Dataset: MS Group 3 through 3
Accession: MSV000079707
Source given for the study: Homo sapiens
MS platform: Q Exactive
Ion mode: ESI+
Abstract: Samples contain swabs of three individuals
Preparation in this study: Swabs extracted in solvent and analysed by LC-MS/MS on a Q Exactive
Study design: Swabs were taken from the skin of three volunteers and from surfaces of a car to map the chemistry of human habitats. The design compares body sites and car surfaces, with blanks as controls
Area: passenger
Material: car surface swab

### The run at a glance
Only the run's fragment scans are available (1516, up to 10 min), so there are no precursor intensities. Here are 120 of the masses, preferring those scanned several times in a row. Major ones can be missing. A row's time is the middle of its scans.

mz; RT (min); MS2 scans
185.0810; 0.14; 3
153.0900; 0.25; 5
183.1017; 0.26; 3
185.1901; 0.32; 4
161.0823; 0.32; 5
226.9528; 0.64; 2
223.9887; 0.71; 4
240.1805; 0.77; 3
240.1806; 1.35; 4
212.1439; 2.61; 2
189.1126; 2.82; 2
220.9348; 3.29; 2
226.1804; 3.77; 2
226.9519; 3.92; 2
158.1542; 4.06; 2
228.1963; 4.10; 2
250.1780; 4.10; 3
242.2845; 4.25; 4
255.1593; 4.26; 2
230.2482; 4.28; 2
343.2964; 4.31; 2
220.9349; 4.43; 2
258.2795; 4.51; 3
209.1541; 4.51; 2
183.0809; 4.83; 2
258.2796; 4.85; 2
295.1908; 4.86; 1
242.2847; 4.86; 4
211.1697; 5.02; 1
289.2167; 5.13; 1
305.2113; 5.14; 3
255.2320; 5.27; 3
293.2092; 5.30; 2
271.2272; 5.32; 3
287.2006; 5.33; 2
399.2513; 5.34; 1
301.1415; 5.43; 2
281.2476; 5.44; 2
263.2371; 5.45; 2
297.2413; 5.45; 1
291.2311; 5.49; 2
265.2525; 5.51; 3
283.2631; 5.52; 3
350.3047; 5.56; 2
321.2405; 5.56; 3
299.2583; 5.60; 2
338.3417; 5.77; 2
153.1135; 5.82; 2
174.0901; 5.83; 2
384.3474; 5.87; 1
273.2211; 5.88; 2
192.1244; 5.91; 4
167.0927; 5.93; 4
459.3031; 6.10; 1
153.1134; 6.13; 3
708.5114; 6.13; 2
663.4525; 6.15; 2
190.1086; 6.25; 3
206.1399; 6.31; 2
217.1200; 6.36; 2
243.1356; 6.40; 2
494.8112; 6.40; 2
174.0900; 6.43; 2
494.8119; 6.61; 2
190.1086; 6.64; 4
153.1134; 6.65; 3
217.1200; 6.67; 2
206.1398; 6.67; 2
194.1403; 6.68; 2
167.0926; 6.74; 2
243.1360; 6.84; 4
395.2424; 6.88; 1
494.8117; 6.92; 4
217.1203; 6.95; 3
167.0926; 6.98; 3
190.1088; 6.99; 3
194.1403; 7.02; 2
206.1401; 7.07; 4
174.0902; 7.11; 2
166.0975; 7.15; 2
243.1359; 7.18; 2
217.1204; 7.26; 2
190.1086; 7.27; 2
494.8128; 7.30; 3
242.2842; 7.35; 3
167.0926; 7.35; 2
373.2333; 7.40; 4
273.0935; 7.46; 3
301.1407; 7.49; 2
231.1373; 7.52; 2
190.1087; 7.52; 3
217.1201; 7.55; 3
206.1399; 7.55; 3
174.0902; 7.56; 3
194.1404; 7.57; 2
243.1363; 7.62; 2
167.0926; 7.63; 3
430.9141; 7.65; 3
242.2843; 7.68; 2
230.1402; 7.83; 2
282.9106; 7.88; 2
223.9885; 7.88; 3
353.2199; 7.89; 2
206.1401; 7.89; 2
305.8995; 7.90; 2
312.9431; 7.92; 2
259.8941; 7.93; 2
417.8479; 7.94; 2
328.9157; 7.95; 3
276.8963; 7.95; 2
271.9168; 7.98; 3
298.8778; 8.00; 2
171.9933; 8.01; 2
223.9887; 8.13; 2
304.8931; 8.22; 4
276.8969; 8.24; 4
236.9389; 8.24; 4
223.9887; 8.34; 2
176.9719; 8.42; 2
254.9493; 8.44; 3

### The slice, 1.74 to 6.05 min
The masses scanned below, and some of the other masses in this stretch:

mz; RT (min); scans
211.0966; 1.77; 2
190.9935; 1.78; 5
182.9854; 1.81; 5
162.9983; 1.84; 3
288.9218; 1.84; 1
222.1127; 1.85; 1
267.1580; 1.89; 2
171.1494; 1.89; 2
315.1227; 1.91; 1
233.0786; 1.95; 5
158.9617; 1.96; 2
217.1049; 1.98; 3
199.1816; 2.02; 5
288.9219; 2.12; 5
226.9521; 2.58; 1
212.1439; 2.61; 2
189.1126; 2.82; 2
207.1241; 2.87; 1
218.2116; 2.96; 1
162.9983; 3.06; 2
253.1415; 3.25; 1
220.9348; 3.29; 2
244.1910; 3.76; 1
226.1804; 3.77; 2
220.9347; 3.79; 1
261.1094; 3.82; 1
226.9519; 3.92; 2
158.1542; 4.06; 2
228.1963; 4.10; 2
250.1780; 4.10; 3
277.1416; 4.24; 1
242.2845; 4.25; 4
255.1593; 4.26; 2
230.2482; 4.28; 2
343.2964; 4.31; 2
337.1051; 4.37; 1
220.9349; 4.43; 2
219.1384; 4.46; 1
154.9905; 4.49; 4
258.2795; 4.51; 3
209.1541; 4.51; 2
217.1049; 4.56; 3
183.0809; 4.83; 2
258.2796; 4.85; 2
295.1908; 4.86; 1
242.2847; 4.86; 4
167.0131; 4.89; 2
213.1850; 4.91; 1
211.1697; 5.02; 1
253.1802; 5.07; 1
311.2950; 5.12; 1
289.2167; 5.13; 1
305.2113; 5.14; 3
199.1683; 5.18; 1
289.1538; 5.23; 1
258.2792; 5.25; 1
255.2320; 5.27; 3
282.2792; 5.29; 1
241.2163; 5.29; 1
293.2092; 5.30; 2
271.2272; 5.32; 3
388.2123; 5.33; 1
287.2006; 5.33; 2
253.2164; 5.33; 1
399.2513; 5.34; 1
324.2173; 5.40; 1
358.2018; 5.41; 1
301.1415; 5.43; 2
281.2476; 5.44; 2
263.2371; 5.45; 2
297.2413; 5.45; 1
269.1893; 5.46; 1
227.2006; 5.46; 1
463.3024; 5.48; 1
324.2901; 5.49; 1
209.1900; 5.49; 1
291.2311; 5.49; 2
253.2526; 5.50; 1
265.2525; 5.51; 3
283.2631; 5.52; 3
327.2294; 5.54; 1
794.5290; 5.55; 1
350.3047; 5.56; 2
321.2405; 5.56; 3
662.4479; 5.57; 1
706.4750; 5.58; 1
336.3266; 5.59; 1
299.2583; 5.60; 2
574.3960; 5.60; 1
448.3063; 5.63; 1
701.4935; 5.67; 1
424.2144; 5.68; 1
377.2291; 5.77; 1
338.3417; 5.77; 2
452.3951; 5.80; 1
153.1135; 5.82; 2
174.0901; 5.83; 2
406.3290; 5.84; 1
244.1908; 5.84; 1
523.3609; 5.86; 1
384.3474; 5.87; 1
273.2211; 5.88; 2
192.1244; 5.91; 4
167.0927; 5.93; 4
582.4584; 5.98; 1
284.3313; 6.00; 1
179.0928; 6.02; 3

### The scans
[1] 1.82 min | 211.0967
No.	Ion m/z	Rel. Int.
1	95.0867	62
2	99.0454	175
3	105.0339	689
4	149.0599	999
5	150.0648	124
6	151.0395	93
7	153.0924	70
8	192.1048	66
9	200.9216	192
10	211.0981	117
Tentatively 2-(2-Hydroxyethoxy)ethyl benzoate, O=C(OCCOCCO)c1ccccc1 or a related isomer (C11H14O4, [M+H]+). Estimated probability 0.52. Class: Benzene and substituted derivatives.
Peak formulas, by exact mass:
  211.0981 = precursor
  153.0924 = C9H13O2+ (C2H2O2 lost)
  151.0395 = C8H7O3+ (C3H8O lost)
  149.0599 = C9H9O2+ (C2H6O2 lost)
  105.0339 = C7H5O+ (C4H10O3 lost)
  95.0867 = C7H11+ (C4H4O4 lost)
Chance of each structure for C11H14O4 [M+H]+:
  2-(2-Hydroxyethoxy)ethyl benzoate, O=C(OCCOCCO)c1ccccc1 0.42
  something else 0.58

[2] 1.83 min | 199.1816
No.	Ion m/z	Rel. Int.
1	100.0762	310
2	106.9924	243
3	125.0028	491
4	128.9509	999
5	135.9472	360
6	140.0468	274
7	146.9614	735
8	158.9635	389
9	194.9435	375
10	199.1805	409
Best ion formula, uncertain: C11H23N2O+. This spectrum alone may not be enough to confirm it. Much of the strong signal is not assigned to this ion.

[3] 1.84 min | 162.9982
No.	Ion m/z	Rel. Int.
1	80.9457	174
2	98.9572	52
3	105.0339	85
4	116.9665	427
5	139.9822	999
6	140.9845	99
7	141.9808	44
Reads as inorganic or metal-containing ion. Estimated probability 0.80.

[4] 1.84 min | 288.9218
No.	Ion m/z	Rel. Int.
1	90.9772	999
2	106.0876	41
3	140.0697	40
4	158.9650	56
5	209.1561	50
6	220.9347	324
Reads as inorganic or metal-containing ion. Estimated probability 0.80.

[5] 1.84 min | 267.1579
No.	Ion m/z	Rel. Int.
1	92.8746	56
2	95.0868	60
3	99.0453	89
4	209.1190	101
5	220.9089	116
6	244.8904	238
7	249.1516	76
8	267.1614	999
Best ion formula, uncertain: C15H23O4+. A better scan would help confirm this.

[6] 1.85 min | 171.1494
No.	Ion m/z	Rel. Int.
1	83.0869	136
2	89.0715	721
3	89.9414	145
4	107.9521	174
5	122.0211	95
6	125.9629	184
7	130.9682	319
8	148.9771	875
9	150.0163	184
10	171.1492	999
Best ion formula, uncertain: C9H19N2O+. This spectrum alone may not be enough to confirm it. Much of the strong signal is not assigned to this ion.

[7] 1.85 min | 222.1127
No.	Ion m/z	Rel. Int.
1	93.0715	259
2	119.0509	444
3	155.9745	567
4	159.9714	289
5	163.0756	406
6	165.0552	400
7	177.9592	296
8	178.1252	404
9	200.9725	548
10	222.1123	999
Ion formula C12H16NO3+; adduct and structure open.

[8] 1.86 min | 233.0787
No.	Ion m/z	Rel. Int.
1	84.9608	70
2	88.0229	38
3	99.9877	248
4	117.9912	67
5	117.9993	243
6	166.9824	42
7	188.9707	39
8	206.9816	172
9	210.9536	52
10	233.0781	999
Ion formula C11H14NaO4+; adduct and structure open. Another ion of the same compound would help confirm this.

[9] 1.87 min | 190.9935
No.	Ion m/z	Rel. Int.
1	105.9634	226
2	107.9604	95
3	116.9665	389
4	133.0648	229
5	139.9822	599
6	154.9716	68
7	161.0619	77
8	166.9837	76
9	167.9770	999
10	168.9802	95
Reads as inorganic or metal-containing ion. Estimated probability 0.80.

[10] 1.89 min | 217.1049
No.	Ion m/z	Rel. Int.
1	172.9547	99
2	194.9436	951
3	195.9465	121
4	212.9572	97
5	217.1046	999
Reads as inorganic or metal-containing ion. Estimated probability 0.80.

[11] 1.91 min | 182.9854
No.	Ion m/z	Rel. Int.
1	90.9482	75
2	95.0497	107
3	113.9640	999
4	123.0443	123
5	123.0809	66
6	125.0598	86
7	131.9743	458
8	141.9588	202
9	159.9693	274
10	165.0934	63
Probably not a sample metabolite as such: iron adduct ion, FeC5H7N2O2+. A better scan would help confirm this. Estimated probability 0.92.

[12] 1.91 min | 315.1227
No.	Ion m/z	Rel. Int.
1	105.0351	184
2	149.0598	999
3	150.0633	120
Best ion formula, uncertain: C18H19O5+. Another ion of the same compound would help confirm this. Estimated probability 0.80.
Peak formulas, by exact mass:
  149.0598 = C9H9O2+ (C9H10O3 lost)

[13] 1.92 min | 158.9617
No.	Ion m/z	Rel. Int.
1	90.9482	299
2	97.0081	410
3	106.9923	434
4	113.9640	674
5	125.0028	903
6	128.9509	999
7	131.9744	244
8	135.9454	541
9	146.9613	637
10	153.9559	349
Reads as salt cluster ion. Estimated probability 0.80.

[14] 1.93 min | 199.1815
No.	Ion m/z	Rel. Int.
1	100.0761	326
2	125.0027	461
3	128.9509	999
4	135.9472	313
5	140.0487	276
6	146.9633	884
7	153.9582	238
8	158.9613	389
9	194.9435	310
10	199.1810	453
Best ion formula, uncertain: C11H23N2O+. This spectrum alone may not be enough to confirm it. Much of the strong signal is not assigned to this ion.

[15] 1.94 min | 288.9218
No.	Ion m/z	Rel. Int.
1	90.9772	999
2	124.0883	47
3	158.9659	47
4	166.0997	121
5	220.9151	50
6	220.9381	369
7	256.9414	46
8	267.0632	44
Reads as inorganic or metal-containing ion. Estimated probability 0.80.

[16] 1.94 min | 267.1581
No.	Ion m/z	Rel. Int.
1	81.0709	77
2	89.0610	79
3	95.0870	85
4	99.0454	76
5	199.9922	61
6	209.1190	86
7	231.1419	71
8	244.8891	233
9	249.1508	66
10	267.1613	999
Ion formula C15H23O4+; adduct and structure open. A better scan would help confirm this.

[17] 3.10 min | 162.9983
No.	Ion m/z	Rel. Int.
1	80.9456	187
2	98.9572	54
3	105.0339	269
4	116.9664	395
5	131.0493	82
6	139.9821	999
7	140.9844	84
Reads as inorganic or metal-containing ion. Estimated probability 0.80.

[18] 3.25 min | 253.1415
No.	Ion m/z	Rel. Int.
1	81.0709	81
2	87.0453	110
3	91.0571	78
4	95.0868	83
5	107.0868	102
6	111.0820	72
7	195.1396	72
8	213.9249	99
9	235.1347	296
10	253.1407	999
Fragments with one fitting formula: 95.0868 C7H11+, 81.0709 C6H9+. No confident formula. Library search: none.

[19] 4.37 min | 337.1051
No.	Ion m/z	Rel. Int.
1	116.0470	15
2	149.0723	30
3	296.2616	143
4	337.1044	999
Ion formula C18H18NaO5+; adduct and structure open. Another ion of the same compound would help confirm this.

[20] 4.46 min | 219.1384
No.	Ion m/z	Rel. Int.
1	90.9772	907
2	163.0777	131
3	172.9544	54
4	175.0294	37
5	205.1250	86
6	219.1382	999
Ion formula C14H19O2+; adduct and structure open. A better scan would help confirm this.

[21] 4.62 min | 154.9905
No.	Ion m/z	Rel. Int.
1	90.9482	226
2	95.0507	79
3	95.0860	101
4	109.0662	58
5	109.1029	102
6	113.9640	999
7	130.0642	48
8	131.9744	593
Probably not a sample metabolite as such: iron adduct ion, FeC4H7N2O+. Estimated probability 0.92.

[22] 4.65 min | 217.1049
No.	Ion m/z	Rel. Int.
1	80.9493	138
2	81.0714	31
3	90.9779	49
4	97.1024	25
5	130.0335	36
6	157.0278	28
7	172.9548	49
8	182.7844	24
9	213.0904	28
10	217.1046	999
Reads as inorganic or metal-containing ion. Estimated probability 0.80.

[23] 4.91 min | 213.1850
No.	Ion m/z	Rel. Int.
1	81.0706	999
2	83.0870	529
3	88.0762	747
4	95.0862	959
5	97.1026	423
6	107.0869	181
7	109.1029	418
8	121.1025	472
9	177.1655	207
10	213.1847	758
Mass differences fit 2 H2O to 177.1655. Fragments with one fitting formula: 95.0862 C7H11+, 81.0706 C6H9+. No confident formula. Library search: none.

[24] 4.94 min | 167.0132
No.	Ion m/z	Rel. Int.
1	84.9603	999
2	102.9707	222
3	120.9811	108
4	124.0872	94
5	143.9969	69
Reads as inorganic or metal-containing ion. Estimated probability 0.80.

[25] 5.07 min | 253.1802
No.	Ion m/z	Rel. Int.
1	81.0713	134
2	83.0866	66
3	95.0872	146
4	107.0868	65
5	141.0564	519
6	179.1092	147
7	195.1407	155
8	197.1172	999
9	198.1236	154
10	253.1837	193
C15H25O3+; most likely C15H24O3 as [M+H]+. No structure assigned.

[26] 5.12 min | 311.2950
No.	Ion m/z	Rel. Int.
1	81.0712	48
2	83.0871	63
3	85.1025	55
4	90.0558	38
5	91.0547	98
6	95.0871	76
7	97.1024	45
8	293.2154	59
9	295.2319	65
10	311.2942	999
Best ion formula, uncertain: C20H39O2+.

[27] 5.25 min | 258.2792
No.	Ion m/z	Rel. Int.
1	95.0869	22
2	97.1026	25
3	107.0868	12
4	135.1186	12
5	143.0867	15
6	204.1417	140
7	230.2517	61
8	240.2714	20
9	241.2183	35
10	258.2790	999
Best ion formula, uncertain: C16H36NO+.

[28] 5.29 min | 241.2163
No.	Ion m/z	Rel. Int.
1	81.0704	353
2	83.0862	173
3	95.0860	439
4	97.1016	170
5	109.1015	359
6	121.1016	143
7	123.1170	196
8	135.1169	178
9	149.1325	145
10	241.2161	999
C15H29O2+; most likely C15H28O2 as [M+H]+. No structure assigned. Estimated probability 0.87.
Peak formulas, by exact mass:
  241.2161 = precursor
  123.1170 = C9H15+ (C6H14O2 lost)
  121.1016 = C9H13+
  109.1015 = C8H13+ (C7H16O2 lost)
  97.1016 = C7H13+ (C8H16O2 lost)
  95.0860 = C7H11+ (C8H18O2 lost)
  83.0862 = C6H11+ (C9H18O2 lost)
  81.0704 = C6H9+ (C9H20O2 lost)

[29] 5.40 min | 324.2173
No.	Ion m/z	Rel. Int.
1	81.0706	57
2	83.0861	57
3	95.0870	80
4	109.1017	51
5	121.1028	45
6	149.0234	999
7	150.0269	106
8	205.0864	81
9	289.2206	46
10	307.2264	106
Fragments with one fitting formula: 109.1017 C8H13+, 83.0861 C6H11+, 81.0706 C6H9+. Ranked ion formulas (unconfirmed): C18H30NO4+ 0.31. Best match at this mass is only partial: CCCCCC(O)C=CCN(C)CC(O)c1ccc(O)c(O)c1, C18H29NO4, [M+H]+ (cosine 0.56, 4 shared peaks).

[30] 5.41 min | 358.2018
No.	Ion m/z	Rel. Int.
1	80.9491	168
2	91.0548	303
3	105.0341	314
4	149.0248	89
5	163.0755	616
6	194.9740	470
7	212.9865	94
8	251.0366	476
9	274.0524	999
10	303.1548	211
Best ion formula, uncertain: C21H28NO4+. Much of the strong signal is not assigned to this ion.

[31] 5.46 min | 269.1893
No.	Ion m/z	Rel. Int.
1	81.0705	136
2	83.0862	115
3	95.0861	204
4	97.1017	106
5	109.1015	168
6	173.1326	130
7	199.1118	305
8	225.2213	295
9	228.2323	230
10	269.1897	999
Fragments with one fitting formula: 173.1326 C13H17+, 109.1015 C8H13+, 97.1017 C7H13+, 95.0861 C7H11+, 83.0862 C6H11+, 81.0705 C6H9+. No confident formula. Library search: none.

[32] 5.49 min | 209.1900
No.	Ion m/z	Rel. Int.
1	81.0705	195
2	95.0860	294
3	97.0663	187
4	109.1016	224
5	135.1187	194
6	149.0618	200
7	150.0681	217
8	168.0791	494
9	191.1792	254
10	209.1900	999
Ion formula C14H25O+; adduct and structure open. Another ion of the same compound would help confirm this.

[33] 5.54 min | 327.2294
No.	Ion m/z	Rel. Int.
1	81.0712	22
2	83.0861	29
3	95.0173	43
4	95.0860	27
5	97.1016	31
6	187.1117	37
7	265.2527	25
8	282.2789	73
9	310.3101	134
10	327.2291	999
Fragments with one fitting formula: 97.1016 C7H13+, 95.0860 C7H11+, 83.0861 C6H11+. No confident formula. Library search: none.

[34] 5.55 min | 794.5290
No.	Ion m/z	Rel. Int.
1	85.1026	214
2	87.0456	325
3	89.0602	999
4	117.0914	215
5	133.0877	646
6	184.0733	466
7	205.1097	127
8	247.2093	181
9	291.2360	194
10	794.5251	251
Fragments with one fitting formula: 89.0602 C4H9O2+. Possible markers: 89.0602 (polyethylene glycol unit). No confident formula. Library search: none.

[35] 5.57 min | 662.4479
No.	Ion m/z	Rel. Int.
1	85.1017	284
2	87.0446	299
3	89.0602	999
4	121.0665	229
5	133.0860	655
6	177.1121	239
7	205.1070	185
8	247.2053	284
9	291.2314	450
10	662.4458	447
Tentatively CCCCCCCCCc1ccc(OCCOCCOCCOCCOCCOCCOCCOCCOCCC(=O)O)cc1 (C34H60O11, [M+NH4]+). Estimated probability 0.56.
Peak formulas, by exact mass:
  662.4458 = precursor
  291.2314 = C19H31O2+
  247.2053 = C17H27O+
  205.1070 = C9H17O5+
  177.1121 = C8H17O4+
  133.0860 = C6H13O3+
  89.0602 = C4H9O2+
  87.0446 = C4H7O2+
  85.1017 = C6H13+
Chance of each structure for C34H60O11 [M+NH4]+:
  CCCCCCCCCc1ccc(OCCOCCOCCOCCOCCOCCOCCOCCOCCC(=O)O)cc1 0.56
  CCCCCCCCCc1ccc(OCCOCCOCCOCCOCCOCCOCCOCCOCC(=O)OC)cc1 0.05
  CCCCCCCCc1ccc(OCCOCCOCCOCCOCCOCCOCCOCCOCCOCC=O)cc1 0.03
  something else 0.36

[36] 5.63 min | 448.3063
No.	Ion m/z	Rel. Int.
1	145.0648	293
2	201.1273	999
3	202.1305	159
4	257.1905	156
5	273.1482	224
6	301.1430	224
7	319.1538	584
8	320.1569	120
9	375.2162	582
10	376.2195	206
Ranked ion formulas (unconfirmed): C26H42NO5+ 0.80. Under C26H42NO5+: fragments: 375.2162 C22H31O5+, 319.1538 C18H23O5+, 273.1482 C17H21O3+, 257.1905 C18H25O+, 201.1273 C14H17O+, 145.0648 C10H9O+. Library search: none.

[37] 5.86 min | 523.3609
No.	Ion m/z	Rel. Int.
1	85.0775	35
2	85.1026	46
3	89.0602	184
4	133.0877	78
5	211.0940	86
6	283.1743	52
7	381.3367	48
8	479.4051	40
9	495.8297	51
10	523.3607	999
Ion formula C28H52NaO7+; adduct and structure open. Another ion of the same compound would help confirm this.

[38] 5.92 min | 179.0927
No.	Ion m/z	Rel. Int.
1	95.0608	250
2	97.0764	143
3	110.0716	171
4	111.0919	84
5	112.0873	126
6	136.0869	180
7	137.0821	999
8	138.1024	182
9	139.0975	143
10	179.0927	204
C8H11N4O+; most likely C8H10N4O as [M+H]+. No structure assigned. Estimated probability 0.83.
Peak formulas, by exact mass:
  179.0927 = precursor
  137.0821 = C6H9N4+ (C2H2O lost)
  136.0869 = C7H10N3+ (HNCO lost)
  112.0873 = C5H10N3+ (C3HNO lost)
  111.0919 = C6H11N2+ (C2N2O lost)
  110.0716 = C5H8N3+ (C3H3NO lost)
  97.0764 = C5H9N2+ (C3H2N2O lost)
  95.0608 = C5H7N2+ (C3H4N2O lost)

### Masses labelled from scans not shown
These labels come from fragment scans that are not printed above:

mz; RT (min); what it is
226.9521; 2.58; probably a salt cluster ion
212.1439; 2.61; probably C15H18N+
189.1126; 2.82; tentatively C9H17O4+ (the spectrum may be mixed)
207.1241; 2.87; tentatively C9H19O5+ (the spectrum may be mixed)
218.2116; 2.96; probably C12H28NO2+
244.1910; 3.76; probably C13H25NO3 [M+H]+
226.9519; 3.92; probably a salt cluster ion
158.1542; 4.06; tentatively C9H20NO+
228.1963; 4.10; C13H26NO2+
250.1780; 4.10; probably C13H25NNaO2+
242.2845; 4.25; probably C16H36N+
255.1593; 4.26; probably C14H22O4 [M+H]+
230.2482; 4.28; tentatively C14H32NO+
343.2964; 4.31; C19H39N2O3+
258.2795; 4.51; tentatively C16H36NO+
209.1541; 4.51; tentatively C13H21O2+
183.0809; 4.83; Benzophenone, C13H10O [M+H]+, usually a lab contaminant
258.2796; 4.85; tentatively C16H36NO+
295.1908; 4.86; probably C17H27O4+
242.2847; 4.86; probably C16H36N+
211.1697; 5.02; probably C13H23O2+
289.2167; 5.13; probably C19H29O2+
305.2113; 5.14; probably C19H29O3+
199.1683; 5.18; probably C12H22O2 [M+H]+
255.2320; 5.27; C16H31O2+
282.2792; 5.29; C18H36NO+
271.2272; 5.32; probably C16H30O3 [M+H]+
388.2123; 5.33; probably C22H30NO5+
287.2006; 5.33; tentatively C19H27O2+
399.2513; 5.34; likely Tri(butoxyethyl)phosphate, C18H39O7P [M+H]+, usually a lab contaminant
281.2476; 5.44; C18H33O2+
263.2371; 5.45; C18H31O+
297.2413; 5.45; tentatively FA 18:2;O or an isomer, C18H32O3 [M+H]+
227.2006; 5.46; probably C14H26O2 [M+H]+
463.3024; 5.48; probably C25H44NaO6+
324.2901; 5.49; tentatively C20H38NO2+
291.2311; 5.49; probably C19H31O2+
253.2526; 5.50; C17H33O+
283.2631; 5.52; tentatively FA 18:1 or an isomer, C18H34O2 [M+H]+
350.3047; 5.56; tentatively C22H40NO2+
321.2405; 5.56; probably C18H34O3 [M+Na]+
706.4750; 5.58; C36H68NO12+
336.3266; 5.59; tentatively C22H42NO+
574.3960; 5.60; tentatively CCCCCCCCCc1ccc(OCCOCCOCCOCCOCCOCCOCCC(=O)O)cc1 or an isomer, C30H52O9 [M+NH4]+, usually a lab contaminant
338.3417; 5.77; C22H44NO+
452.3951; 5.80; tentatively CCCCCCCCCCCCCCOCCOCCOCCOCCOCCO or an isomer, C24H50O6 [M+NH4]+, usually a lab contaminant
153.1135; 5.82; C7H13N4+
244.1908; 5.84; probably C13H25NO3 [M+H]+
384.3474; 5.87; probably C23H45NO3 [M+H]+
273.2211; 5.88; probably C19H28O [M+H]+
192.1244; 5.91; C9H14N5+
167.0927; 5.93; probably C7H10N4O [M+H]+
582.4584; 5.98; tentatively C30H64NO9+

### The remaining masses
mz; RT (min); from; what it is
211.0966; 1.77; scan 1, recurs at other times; tentatively 2-(2-Hydroxyethoxy)ethyl benzoate or an isomer, C11H14O4 [M+H]+, usually a lab contaminant (perhaps background, or a peak's tail)
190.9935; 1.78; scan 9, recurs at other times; probably an inorganic or metal-containing ion (perhaps background, or a peak's tail)
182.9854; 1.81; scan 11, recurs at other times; probably an iron adduct ion (perhaps background, or a peak's tail)
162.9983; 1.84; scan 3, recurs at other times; probably an inorganic or metal-containing ion (perhaps background, or a peak's tail)
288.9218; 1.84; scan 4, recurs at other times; probably an inorganic or metal-containing ion (perhaps background, or a peak's tail)
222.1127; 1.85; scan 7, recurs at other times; probably C12H16NO3+ (perhaps background, or a peak's tail)
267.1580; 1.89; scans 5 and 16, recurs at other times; tentatively C15H23O4+ (perhaps background, or a peak's tail)
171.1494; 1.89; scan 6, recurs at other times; tentatively C9H19N2O+ (the spectrum may be mixed) (perhaps background, or a peak's tail)
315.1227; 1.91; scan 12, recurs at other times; tentatively C18H19O5+ (perhaps background, or a peak's tail)
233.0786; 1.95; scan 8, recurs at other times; probably C11H14NaO4+ (perhaps background, or a peak's tail)
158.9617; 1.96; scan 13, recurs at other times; probably a salt cluster ion (perhaps background, or a peak's tail)
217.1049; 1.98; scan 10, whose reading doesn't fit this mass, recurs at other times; no label (perhaps background, or a peak's tail)
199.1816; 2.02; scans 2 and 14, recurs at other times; tentatively C11H23N2O+ (the spectrum may be mixed) (perhaps background, or a peak's tail)
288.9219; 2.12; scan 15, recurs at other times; probably an inorganic or metal-containing ion (perhaps background, or a peak's tail)
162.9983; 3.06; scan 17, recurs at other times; probably an inorganic or metal-containing ion (perhaps background, or a peak's tail)
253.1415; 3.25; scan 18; no label
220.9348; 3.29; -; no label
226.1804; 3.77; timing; probably [M+H-H2O]+ of the molecule that gives 244.1910 (C13H25NO3)
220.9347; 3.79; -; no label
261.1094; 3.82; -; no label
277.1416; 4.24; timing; probably [M+Na]+ of the molecule that gives 255.1593 (C14H22O4)
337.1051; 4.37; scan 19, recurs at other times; probably C18H18NaO5+ (perhaps background, or a peak's tail)
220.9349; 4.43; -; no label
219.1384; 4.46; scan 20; probably C14H19O2+
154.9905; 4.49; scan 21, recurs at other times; probably an iron adduct ion (perhaps background, or a peak's tail)
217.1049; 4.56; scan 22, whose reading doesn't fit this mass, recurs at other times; no label (perhaps background, or a peak's tail)
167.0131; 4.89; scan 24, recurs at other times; probably an inorganic or metal-containing ion (perhaps background, or a peak's tail)
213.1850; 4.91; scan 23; no label
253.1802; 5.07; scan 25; probably C15H24O3 [M+H]+
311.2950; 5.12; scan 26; tentatively C20H39O2+
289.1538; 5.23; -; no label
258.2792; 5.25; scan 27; tentatively C16H36NO+
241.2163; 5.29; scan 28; probably C15H28O2 [M+H]+
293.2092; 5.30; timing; probably [M+Na]+ of the molecule that gives 271.2272 (C16H30O3)
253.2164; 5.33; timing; probably [M+H-H2O]+ of the molecule that gives 271.2272 (C16H30O3)
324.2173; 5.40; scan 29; no label
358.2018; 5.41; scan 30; tentatively C21H28NO4+ (the spectrum may be mixed)
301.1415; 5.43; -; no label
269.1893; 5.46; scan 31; no label
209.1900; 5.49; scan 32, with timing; probably [M+H-H2O]+ of the molecule that gives 227.2006 (C14H26O2)
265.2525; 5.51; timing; probably [M+H-H2O]+ of the molecule that gives 283.2631 (tentatively FA 18:1 or an isomer)
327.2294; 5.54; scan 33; no label
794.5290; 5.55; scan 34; no label
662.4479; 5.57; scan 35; tentatively CCCCCCCCCc1ccc(OCCOCCOCCOCCOCCOCCOCCOCCOCCC(=O)O)cc1, C34H60O11 [M+NH4]+, usually a lab contaminant
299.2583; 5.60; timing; probably [M+H]+ of the molecule that gives 321.2405 (C18H34O3)
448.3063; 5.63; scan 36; no label
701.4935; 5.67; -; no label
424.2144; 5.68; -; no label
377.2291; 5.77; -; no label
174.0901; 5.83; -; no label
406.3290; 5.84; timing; probably [M+Na]+ of the molecule that gives 384.3474 (C23H45NO3)
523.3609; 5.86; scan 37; probably C28H52NaO7+
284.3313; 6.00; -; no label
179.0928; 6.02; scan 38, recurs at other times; probably C8H10N4O [M+H]+ (perhaps background, or a peak's tail)

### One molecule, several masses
- At 3.76 min, 2 masses probably come from one molecule, C13H25NO3: 244.1910 [M+H]+ and 226.1804 [M+H-H2O]+.
- At 4.26 min, 2 masses probably come from one molecule, C14H22O4: 255.1593 [M+H]+ and 277.1416 [M+Na]+.
- At 5.32 min, 3 masses probably come from one molecule, C16H30O3: 271.2272 [M+H]+, 293.2092 [M+Na]+ and 253.2164 [M+H-H2O]+.
- At 5.46 min, 2 masses probably come from one molecule, C14H26O2: 227.2006 [M+H]+ and 209.1900 [M+H-H2O]+.
- At 5.52 min, 2 masses probably come from one molecule, tentatively FA 18:1 or an isomer (C18H34O2): 283.2631 [M+H]+ and 265.2525 [M+H-H2O]+.
- At 5.56 min, 2 masses probably come from one molecule, C18H34O3: 321.2405 [M+Na]+ and 299.2583 [M+H]+.
- At 5.87 min, 2 masses probably come from one molecule, C23H45NO3: 384.3474 [M+H]+ and 406.3290 [M+Na]+.